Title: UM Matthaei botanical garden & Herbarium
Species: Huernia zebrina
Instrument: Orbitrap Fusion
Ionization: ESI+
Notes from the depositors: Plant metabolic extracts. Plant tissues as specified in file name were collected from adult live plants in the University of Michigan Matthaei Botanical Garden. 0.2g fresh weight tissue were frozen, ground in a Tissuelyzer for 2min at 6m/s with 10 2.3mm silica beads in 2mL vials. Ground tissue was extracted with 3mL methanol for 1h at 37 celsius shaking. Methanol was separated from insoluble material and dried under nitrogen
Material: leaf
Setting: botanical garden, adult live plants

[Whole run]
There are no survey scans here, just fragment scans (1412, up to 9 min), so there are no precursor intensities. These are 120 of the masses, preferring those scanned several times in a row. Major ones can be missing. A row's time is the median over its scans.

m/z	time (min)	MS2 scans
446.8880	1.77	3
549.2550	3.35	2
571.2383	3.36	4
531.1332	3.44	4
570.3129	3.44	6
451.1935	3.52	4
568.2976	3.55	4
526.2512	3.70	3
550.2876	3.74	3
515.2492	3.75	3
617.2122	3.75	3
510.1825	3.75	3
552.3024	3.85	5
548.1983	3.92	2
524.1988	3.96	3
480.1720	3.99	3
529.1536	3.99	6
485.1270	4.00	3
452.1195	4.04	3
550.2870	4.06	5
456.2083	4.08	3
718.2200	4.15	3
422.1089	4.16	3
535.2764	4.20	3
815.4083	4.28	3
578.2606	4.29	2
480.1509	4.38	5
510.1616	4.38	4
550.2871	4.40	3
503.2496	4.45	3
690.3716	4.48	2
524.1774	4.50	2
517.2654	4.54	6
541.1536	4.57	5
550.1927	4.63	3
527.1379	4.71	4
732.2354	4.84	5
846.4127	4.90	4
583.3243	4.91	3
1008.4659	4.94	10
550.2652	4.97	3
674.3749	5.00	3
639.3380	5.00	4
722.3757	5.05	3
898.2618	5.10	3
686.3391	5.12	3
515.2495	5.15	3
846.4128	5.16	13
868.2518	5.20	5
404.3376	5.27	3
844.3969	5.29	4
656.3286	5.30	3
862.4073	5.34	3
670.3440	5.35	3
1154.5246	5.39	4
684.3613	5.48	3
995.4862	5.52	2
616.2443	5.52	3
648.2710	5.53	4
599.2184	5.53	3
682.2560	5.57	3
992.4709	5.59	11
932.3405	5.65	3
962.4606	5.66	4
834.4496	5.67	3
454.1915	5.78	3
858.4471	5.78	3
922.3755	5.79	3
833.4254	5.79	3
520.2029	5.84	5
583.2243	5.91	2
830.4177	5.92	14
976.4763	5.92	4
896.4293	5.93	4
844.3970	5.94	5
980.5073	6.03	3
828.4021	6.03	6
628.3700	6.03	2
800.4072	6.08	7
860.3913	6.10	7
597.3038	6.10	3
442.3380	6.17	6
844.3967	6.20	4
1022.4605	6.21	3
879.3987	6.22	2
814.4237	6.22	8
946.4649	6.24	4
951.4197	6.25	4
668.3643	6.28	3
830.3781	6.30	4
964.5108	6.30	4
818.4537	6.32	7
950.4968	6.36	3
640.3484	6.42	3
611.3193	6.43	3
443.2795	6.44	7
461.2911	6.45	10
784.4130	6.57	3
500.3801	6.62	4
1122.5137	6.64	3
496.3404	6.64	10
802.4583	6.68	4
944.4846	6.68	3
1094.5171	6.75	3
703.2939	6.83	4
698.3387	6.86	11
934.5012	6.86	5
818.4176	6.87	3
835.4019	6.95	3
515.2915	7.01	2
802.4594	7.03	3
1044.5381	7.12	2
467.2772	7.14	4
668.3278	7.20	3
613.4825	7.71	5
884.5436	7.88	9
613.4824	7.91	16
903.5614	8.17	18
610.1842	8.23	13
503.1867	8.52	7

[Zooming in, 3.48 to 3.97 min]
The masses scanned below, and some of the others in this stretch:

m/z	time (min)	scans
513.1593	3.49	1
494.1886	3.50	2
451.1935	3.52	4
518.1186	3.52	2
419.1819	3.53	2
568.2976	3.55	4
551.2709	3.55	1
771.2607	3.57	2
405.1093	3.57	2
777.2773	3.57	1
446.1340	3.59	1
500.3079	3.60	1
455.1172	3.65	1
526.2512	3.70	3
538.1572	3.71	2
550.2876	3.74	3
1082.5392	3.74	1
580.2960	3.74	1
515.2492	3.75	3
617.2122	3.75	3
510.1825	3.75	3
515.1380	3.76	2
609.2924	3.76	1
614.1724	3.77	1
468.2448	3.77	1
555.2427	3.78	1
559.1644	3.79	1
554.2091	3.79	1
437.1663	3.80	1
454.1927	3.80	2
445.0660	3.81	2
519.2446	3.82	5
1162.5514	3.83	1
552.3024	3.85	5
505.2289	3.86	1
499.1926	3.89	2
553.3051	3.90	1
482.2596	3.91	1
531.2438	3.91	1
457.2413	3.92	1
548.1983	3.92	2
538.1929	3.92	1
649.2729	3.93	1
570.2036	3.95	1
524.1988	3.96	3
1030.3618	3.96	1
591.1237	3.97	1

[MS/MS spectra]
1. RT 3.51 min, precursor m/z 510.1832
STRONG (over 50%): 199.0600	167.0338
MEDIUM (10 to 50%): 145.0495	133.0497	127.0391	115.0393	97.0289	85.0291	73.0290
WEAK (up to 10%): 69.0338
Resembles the [M+NH4]+ spectrum of Primeverin (COC(=O)c1ccc(OC)cc1OC1OC(COC2OCC(O)C(O)C2O)C(O)C(O)C1O, m/z 494.1868); the precursor differs by +O. That gives C20H28O14 ([M+NH4]+). Most simply an extra oxygen (hydroxylated or oxidized form), position undetermined. The scaffold is a hypothesis.
Assigned peaks:
  73.0290 = C3H5O2+
  85.0291 = C4H5O2+
  97.0289 = C5H5O2+
  115.0393 = C5H7O3+
  133.0497 = C5H9O4+
  167.0338 = C8H7O4+
  199.0600 = C9H11O5+

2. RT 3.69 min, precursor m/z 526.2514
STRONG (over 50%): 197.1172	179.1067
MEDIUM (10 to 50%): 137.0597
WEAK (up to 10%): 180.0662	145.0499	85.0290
Ion C22H40NO13+, likely [M+NH4]+ of C22H36O13; structure open. (p = 0.97).
Assigned peaks:
  85.0290 = C4H5O2+
  137.0597 = C8H9O2+
  179.1067 = C11H15O2+
  180.0662 = C9H10NO3+
  197.1172 = C11H17O3+

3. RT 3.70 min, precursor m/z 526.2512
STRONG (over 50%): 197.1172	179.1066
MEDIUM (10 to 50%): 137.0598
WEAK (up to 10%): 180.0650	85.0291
Ion C22H40NO13+, likely [M+NH4]+ of C22H36O13; structure open. (p = 0.98).
Assigned peaks:
  137.0598 = C8H9O2+
  179.1066 = C11H15O2+
  180.0650 = C9H10NO3+
  197.1172 = C11H17O3+

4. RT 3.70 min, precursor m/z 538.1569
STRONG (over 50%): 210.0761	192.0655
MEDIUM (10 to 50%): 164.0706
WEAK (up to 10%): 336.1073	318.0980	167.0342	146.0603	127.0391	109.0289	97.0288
Ranked ion formulas (unconfirmed): C24H28NO13+, score 0.66. Top candidate: [M+NH4]+ of C24H24O13. If C24H28NO13+: assigned product ions: 336.1073 C16H18NO7+, 318.0980 C16H16NO6+, 210.0761 C10H12NO4+, 192.0655 C10H10NO3+, 164.0706 C9H10NO2+, 109.0289 C6H5O2+, 97.0288 C5H5O2+.

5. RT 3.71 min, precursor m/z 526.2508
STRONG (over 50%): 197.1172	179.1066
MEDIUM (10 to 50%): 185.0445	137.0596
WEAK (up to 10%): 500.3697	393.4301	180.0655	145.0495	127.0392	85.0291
Ion C22H40NO13+, likely [M+NH4]+ of C22H36O13; structure open. (p = 0.96).
Assigned peaks:
  85.0291 = C4H5O2+
  137.0596 = C8H9O2+
  179.1066 = C11H15O2+
  180.0655 = C9H10NO3+
  185.0445 = C8H9O5+
  197.1172 = C11H17O3+

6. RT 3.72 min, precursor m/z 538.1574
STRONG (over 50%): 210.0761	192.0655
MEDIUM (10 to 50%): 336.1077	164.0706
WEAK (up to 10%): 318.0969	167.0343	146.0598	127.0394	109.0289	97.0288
Ranked ion formulas (unconfirmed): C24H28NO13+, score 0.56. Top candidate: [M+NH4]+ of C24H24O13. If C24H28NO13+: assigned product ions: 336.1077 C16H18NO7+, 318.0969 C16H16NO6+, 210.0761 C10H12NO4+, 192.0655 C10H10NO3+, 167.0343 C8H7O4+, 164.0706 C9H10NO2+, 109.0289 C6H5O2+, 97.0288 C5H5O2+.

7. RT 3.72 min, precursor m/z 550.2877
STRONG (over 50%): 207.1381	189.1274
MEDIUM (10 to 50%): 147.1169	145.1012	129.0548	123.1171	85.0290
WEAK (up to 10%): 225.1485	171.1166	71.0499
Ion C25H44NO12+, likely [M+NH4]+ of C25H40O12; structure open. (p = 0.95).
Assigned peaks:
  71.0499 = C4H7O+
  85.0290 = C4H5O2+
  123.1171 = C9H15+
  129.0548 = C6H9O3+
  145.1012 = C11H13+
  147.1169 = C11H15+
  171.1166 = C13H15+
  189.1274 = C13H17O+
  207.1381 = C13H19O2+
  225.1485 = C13H21O3+

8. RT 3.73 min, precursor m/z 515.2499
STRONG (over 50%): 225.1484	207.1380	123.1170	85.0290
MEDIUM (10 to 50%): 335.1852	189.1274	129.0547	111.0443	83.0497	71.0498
Comes out with scan 7, and the two masses fit one molecule, C25H40O12, as [M+NH4]+ there and [M+H-H2O]+ here. So this ion is probably C25H39O11+.
Assigned peaks:
  71.0498 = C4H7O+
  83.0497 = C5H7O+
  85.0290 = C4H5O2+
  111.0443 = C6H7O2+
  123.1170 = C9H15+
  129.0547 = C6H9O3+
  189.1274 = C13H17O+
  207.1380 = C13H19O2+
  225.1484 = C13H21O3+
  335.1852 = C19H27O5+

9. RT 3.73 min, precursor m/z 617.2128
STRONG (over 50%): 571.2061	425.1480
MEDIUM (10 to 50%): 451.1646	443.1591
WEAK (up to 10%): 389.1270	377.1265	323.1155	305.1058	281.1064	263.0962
Precursor loses CH2O2 to 571.2061. Ranked ion formulas (unconfirmed): C25H37N4O12S+, score 0.19.

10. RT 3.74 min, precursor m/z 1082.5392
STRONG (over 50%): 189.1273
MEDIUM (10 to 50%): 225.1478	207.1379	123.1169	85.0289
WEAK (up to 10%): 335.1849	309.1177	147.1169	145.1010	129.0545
Elutes with scan 7, and together they fit one molecule, C25H40O12, as [M+NH4]+ there and [2M+NH4]+ here. So this ion is probably C50H84NO24+.
Assigned peaks:
  85.0289 = C4H5O2+
  123.1169 = C9H15+
  129.0545 = C6H9O3+
  145.1010 = C11H13+
  147.1169 = C11H15+
  189.1273 = C13H17O+
  207.1379 = C13H19O2+
  225.1478 = C13H21O3+
  309.1177 = C12H21O9+
  335.1849 = C19H27O5+

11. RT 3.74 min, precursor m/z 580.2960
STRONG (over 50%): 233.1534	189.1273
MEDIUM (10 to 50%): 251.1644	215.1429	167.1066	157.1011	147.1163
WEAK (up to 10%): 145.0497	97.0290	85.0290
Ion C26H46NO13+, likely [M+NH4]+ of C26H42O13; structure open. (p = 0.98).
Assigned peaks:
  85.0290 = C4H5O2+
  97.0290 = C5H5O2+
  147.1163 = C11H15+
  157.1011 = C12H13+
  167.1066 = C10H15O2+
  189.1273 = C13H17O+
  215.1429 = C15H19O+
  233.1534 = C15H21O2+
  251.1644 = C15H23O3+

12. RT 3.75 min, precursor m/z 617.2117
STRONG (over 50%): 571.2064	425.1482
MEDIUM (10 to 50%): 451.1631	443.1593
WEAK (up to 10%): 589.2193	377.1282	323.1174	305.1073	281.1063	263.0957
Precursor loses CH2O2 to 571.2064. Ranked ion formulas (unconfirmed): C33H33N2O10+, score 0.35.

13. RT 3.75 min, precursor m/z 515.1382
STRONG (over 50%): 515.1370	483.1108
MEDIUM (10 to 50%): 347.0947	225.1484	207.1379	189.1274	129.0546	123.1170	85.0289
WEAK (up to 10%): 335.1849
This mass peaks at the same time as that of scan 1, and together they fit one molecule, C20H28O14, as [M+NH4]+ there and [M+Na]+ here. The ion is then C20H28NaO14+.
Assigned peaks:
  85.0289 = C4H5O2+
  123.1170 = C9H15+
  129.0546 = C6H9O3+
  189.1274 = C13H17O+
  207.1379 = C13H19O2+
  225.1484 = C13H21O3+
  347.0947 = C12H20NaO10+
  483.1108 = C19H24NaO13+
  515.1370 = C20H28NaO14+ precursor

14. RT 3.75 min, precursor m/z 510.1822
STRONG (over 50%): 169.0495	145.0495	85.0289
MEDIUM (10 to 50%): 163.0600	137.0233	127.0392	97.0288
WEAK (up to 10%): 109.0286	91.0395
Ion C20H32NO14+, likely [M+NH4]+ of C20H28O14; structure open. (p = 0.99).
Assigned peaks:
  85.0289 = C4H5O2+
  97.0288 = C5H5O2+
  137.0233 = C7H5O3+
  163.0600 = C6H11O5+
  169.0495 = C8H9O4+

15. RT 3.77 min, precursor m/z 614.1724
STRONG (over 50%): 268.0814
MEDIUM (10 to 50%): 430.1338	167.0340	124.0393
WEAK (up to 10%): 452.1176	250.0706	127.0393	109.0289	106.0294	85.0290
Best ion formula, uncertain: C26H32NO16+. (p = 0.76).
Assigned peaks:
  85.0290 = C4H5O2+
  106.0294 = C6H4NO+
  124.0393 = C6H6NO2+
  167.0340 = C8H7O4+
  250.0706 = C12H12NO5+
  268.0814 = C12H14NO6+
  430.1338 = C18H24NO11+

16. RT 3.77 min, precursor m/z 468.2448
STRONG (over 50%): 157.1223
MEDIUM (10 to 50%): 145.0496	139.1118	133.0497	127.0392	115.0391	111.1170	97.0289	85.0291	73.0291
Ion C20H38NO11+, likely [M+NH4]+ of C20H34O11; structure open. (p = 0.98).
Assigned peaks:
  73.0291 = C3H5O2+
  85.0291 = C4H5O2+
  97.0289 = C5H5O2+
  111.1170 = C8H15+
  115.0391 = C5H7O3+
  133.0497 = C5H9O4+
  139.1118 = C9H15O+
  157.1223 = C9H17O2+

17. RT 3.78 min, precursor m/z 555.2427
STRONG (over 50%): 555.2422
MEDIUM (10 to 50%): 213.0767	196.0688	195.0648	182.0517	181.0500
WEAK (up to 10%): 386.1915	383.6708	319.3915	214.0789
Elutes with scan 7, and together they fit one molecule, C25H40O12, as [M+NH4]+ there and [M+Na]+ here. So this ion is probably C25H40NaO12+.
Assigned peaks:
  181.0500 = C9H9O4+
  195.0648 = C10H11O4+
  213.0767 = C10H13O5+
  214.0789 = C17H10+•
  555.2422 = C25H40NaO12+ precursor

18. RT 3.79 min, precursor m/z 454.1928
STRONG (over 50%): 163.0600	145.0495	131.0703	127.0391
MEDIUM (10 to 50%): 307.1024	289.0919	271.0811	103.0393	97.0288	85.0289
Ion C18H32NO12+, likely [M+NH4]+ of C18H28O12; structure open. (p = 1.00).
Assigned peaks:
  85.0289 = C4H5O2+
  97.0288 = C5H5O2+
  103.0393 = C4H7O3+
  131.0703 = C6H11O3+
  163.0600 = C6H11O5+
  289.0919 = C12H17O8+
  307.1024 = C12H19O9+

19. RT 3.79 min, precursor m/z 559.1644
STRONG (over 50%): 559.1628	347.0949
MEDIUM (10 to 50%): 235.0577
Best ion formula, uncertain: C22H32NaO15+. (p = 0.73).
Assigned peaks:
  235.0577 = C10H12NaO5+
  347.0949 = C12H20NaO10+
  559.1628 = C22H32NaO15+ precursor
Possible structures for C22H32O15 [M+Na]+ (probability):
  0.11 Leptosperin, COC(=O)c1cc(OC)c(OC2OC(COC3OC(CO)C(O)C(O)C3O)C(O)C(O)C2O)c(OC)c1
  0.89 not listed

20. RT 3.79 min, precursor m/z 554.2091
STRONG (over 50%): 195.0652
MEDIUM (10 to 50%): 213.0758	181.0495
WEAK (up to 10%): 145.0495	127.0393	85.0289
Ion C22H36NO15+, likely [M+NH4]+ of C22H32O15; structure open. (p = 0.94).
Assigned peaks:
  85.0289 = C4H5O2+
  181.0495 = C9H9O4+
  195.0652 = C10H11O4+
  213.0758 = C10H13O5+

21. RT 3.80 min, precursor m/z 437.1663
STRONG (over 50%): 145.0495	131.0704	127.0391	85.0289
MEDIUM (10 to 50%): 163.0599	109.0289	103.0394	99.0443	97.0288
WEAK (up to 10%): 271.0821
Comes out with scan 18, and together they fit one molecule, C18H28O12, as [M+NH4]+ there and [M+H]+ here. That would make the ion C18H29O12+.
Assigned peaks:
  85.0289 = C4H5O2+
  97.0288 = C5H5O2+
  99.0443 = C5H7O2+
  103.0394 = C4H7O3+
  109.0289 = C6H5O2+
  131.0704 = C6H11O3+
  163.0599 = C6H11O5+
  271.0821 = C12H15O7+

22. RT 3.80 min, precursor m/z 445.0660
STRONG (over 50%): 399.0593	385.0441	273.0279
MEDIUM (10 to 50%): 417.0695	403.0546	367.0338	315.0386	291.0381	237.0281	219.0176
Precursor loses C2H2O to 403.0546, CH2O2 to 399.0593, C2H4O2 to 385.0441. Ranked ion formulas (unconfirmed): C15H17N4O10S+, score 0.24.

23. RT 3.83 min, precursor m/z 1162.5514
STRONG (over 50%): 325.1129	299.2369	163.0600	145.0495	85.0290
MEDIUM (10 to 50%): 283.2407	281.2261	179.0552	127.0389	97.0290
Best ion formula, uncertain: C51H88NO28+. (p = 0.53).
Assigned peaks:
  85.0290 = C4H5O2+
  97.0290 = C5H5O2+
  163.0600 = C6H11O5+
  179.0552 = C6H11O6+
  281.2261 = C21H29+
  299.2369 = C21H31O+
  325.1129 = C12H21O10+
Possible structures for C51H84O28 [M+NH4]+ (probability):
  0.14 CC1(C)CC23CCC4C(C)(C(=O)OC5OC(CO)C(O)C(O)C5OC5OC(CO)C(O)C(O)C5O)CCCC4(C)C2CC1C(OC1OC(CO)C(O)C(OC2OC(CO)C(O)C(O)C2O)C1OC1OC(CO)C(O)C(O)C1O)C3
  0.04 CC1(C(=O)OC2OC(CO)C(O)C(OC3OC(CO)C(O)C(O)C3O)C2OC2OC(CO)C(O)C(O)C2O)CCCC2(C)C3CCC4(OC5OC(CO)C(O)C(O)C5OC5OC(CO)C(O)C(O)C5O)CC3(CCC12)CC4(C)C
  0.82 not listed

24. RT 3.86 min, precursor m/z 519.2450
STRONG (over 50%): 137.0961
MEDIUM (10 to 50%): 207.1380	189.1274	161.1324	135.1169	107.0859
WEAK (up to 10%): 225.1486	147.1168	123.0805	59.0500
Composition C24H39O12+; not identified further. (p = 1.00).
Assigned peaks:
  59.0500 = C3H7O+
  107.0859 = C8H11+
  123.0805 = C8H11O+
  135.1169 = C10H15+
  137.0961 = C9H13O+
  147.1168 = C11H15+
  161.1324 = C12H17+
  189.1274 = C13H17O+
  207.1380 = C13H19O2+
  225.1486 = C13H21O3+

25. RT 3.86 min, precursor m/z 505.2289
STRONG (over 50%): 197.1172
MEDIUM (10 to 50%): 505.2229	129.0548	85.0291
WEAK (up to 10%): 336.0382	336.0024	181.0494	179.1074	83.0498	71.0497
Best ion formula, uncertain: C23H37O12+. (p = 0.84).
Assigned peaks:
  71.0497 = C4H7O+
  83.0498 = C5H7O+
  85.0291 = C4H5O2+
  129.0548 = C6H9O3+
  179.1074 = C11H15O2+
  181.0494 = C9H9O4+
  197.1172 = C11H17O3+
  505.2229 = C23H37O12+ precursor

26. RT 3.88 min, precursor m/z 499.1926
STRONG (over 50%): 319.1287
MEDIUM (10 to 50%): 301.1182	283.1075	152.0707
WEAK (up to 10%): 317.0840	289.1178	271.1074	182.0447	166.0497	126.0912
Ion C22H31N2O11+, likely [M+H]+ of C22H30N2O11; structure open. (p = 0.86).
Assigned peaks:
  126.0912 = C7H12NO+
  152.0707 = C8H10NO2+
  166.0497 = C8H8NO3+
  182.0447 = C8H8NO4+
  271.1074 = C15H15N2O3+
  289.1178 = C15H17N2O4+
  301.1182 = C16H17N2O4+
  317.0840 = C8H17N2O11+
  319.1287 = C16H19N2O5+

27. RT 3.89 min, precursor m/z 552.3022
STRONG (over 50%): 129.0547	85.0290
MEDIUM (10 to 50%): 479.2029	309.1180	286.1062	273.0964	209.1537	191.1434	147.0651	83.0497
Ion C25H46NO12+, likely [M+NH4]+ of C25H42O12; structure open. (p = 0.90).
Assigned peaks:
  83.0497 = C5H7O+
  85.0290 = C4H5O2+
  129.0547 = C6H9O3+
  147.0651 = C6H11O4+
  191.1434 = C13H19O+
  209.1537 = C13H21O2+
  273.0964 = C12H17O7+
  286.1062 = C16H16NO4+
  309.1180 = C12H21O9+

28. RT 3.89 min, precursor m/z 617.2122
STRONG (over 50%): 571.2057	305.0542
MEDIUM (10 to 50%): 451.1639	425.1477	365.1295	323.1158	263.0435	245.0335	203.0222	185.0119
Precursor loses CH2O2 to 571.2057. Ranked ion formulas (unconfirmed): C25H37N4O12S+, score 0.14.

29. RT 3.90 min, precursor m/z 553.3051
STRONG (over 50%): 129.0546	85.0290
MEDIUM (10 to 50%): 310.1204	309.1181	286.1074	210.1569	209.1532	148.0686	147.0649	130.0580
Composition C25H46NO12+; not identified further. What was isolated is the M+1 isotope of that ion. (p = 0.94)

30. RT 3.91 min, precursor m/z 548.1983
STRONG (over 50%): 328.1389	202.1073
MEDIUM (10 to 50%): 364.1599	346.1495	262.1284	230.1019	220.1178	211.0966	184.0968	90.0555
Composition C23H34NO14+; not identified further. (p = 0.99).
Assigned peaks:
  90.0555 = C3H8NO2+
  184.0968 = C9H14NO3+
  202.1073 = C9H16NO4+
  211.0966 = C11H15O4+
  220.1178 = C9H18NO5+
  230.1019 = C10H16NO5+
  262.1284 = C11H20NO6+
  328.1389 = C15H22NO7+
  346.1495 = C15H24NO8+
  364.1599 = C15H26NO9+

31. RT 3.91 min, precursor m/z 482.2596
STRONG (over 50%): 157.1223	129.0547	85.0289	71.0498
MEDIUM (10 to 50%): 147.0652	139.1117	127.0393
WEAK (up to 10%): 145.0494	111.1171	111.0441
Ion C21H40NO11+, likely [M+NH4]+ of C21H36O11; structure open. (p = 0.96).
Assigned peaks:
  71.0498 = C4H7O+
  85.0289 = C4H5O2+
  111.0441 = C6H7O2+
  111.1171 = C8H15+
  129.0547 = C6H9O3+
  139.1117 = C9H15O+
  147.0652 = C6H11O4+
  157.1223 = C9H17O2+

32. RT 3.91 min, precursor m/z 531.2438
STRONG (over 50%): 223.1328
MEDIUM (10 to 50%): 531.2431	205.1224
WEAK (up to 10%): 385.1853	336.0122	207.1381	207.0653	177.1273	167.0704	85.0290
Best ion formula, uncertain: C25H39O12+. (p = 0.83).
Assigned peaks:
  85.0290 = C4H5O2+
  167.0704 = C9H11O3+
  177.1273 = C12H17O+
  205.1224 = C13H17O2+
  207.0653 = C11H11O4+
  207.1381 = C13H19O2+
  223.1328 = C13H19O3+
  385.1853 = C19H29O8+
  531.2431 = C25H39O12+ precursor

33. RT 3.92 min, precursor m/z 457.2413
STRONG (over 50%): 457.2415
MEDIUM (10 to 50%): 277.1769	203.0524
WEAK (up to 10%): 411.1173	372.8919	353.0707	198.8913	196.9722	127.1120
Best ion formula, uncertain: C21H38NaO9+. (p = 0.73).
Assigned peaks:
  127.1120 = C8H15O+
  203.0524 = C6H12NaO6+
  277.1769 = C15H26NaO3+
  457.2415 = C21H38NaO9+ precursor

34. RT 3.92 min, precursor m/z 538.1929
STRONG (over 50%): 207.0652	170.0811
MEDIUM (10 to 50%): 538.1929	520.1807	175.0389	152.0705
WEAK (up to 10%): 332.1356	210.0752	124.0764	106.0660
Composition C25H32NO12+; not identified further. (p = 0.99).
Assigned peaks:
  106.0660 = C7H8N+
  124.0764 = C7H10NO+
  152.0705 = C8H10NO2+
  170.0811 = C8H12NO3+
  175.0389 = C10H7O3+
  207.0652 = C11H11O4+
  210.0752 = C10H12NO4+
  332.1356 = C14H22NO8+
  520.1807 = C25H30NO11+
  538.1929 = C25H32NO12+ precursor

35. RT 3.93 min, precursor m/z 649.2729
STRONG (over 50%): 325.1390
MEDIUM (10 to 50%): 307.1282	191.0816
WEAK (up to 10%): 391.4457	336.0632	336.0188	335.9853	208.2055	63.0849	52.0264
Best ion formula, uncertain: C33H42N2NaO10+. Another ion of the same compound would help confirm this. (p = 0.77).
Assigned peaks:
  191.0816 = C10H11N2O2+
  208.2055 = C14H26N+

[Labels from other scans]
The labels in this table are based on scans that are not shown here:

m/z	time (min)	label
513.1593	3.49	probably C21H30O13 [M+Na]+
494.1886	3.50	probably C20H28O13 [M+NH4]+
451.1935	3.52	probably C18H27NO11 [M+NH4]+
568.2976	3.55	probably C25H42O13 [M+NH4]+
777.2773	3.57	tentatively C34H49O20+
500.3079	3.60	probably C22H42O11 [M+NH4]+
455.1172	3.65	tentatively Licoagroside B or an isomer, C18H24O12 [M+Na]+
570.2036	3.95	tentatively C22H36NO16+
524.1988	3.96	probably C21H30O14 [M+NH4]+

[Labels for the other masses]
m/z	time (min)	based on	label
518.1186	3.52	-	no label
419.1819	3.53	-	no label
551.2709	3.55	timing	probably [M+H]+ of the molecule that gives 568.2976 (C25H42O13)
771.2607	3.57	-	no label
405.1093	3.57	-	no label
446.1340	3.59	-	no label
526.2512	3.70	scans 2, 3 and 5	probably C22H36O13 [M+NH4]+
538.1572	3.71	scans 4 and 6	no label
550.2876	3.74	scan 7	probably C25H40O12 [M+NH4]+
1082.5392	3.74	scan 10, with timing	probably [2M+NH4]+ of the molecule that gives 550.2876 (C25H40O12)
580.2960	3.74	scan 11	probably C26H42O13 [M+NH4]+
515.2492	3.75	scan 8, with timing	probably [M+H-H2O]+ of the molecule that gives 550.2876 (C25H40O12)
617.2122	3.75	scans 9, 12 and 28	no label
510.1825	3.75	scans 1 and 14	probably C20H28O14 [M+NH4]+
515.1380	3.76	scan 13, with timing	probably [M+Na]+ of the molecule that gives 510.1825 (C20H28O14)
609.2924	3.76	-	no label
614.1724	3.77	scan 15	tentatively C26H32NO16+
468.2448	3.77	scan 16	probably C20H34O11 [M+NH4]+
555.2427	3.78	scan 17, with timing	probably [M+Na]+ of the molecule that gives 550.2876 (C25H40O12)
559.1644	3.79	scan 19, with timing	probably [M+Na]+ of the molecule that gives 554.2091 (C22H32O15)
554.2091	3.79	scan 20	probably C22H32O15 [M+NH4]+
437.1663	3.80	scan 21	probably C18H28O12 [M+H]+
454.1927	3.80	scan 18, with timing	probably [M+NH4]+ of the molecule that gives 437.1663 (C18H28O12)
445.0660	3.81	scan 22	no label
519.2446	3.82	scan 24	C24H39O12+
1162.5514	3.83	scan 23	tentatively C51H88NO28+
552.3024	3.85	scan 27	probably C25H42O12 [M+NH4]+
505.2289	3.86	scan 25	tentatively C23H37O12+
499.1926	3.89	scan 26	probably C22H30N2O11 [M+H]+
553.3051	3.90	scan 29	perhaps an isotope peak of C25H46NO12+
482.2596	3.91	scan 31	probably C21H36O11 [M+NH4]+
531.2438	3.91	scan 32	tentatively C25H39O12+
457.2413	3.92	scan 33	tentatively C21H38NaO9+
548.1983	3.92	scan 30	C23H34NO14+
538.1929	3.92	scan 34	C25H32NO12+
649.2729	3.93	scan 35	tentatively C33H42N2NaO10+
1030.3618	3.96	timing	probably [2M+NH4]+ of the molecule that gives 524.1988 (C21H30O14)
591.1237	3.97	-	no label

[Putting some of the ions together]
- At 3.55 min, 2 masses probably come from one molecule, C25H42O13: 568.2976 [M+NH4]+ and 551.2709 [M+H]+.
- At 3.74 min, 4 masses probably come from one molecule, C25H40O12: 550.2876 [M+NH4]+, 555.2427 [M+Na]+, 515.2492 [M+H-H2O]+ and 1082.5392 [2M+NH4]+.
- At 3.75 min, 2 masses probably come from one molecule, C20H28O14: 510.1825 [M+NH4]+ and 515.1380 [M+Na]+.
- At 3.79 min, 2 masses probably come from one molecule, C22H32O15: 554.2091 [M+NH4]+ and 559.1644 [M+Na]+.
- At 3.80 min, 2 masses probably come from one molecule, C18H28O12: 437.1663 [M+H]+ and 454.1927 [M+NH4]+.
- At 3.96 min, 2 masses probably come from one molecule, C21H30O14: 524.1988 [M+NH4]+ and 1030.3618 [2M+NH4]+.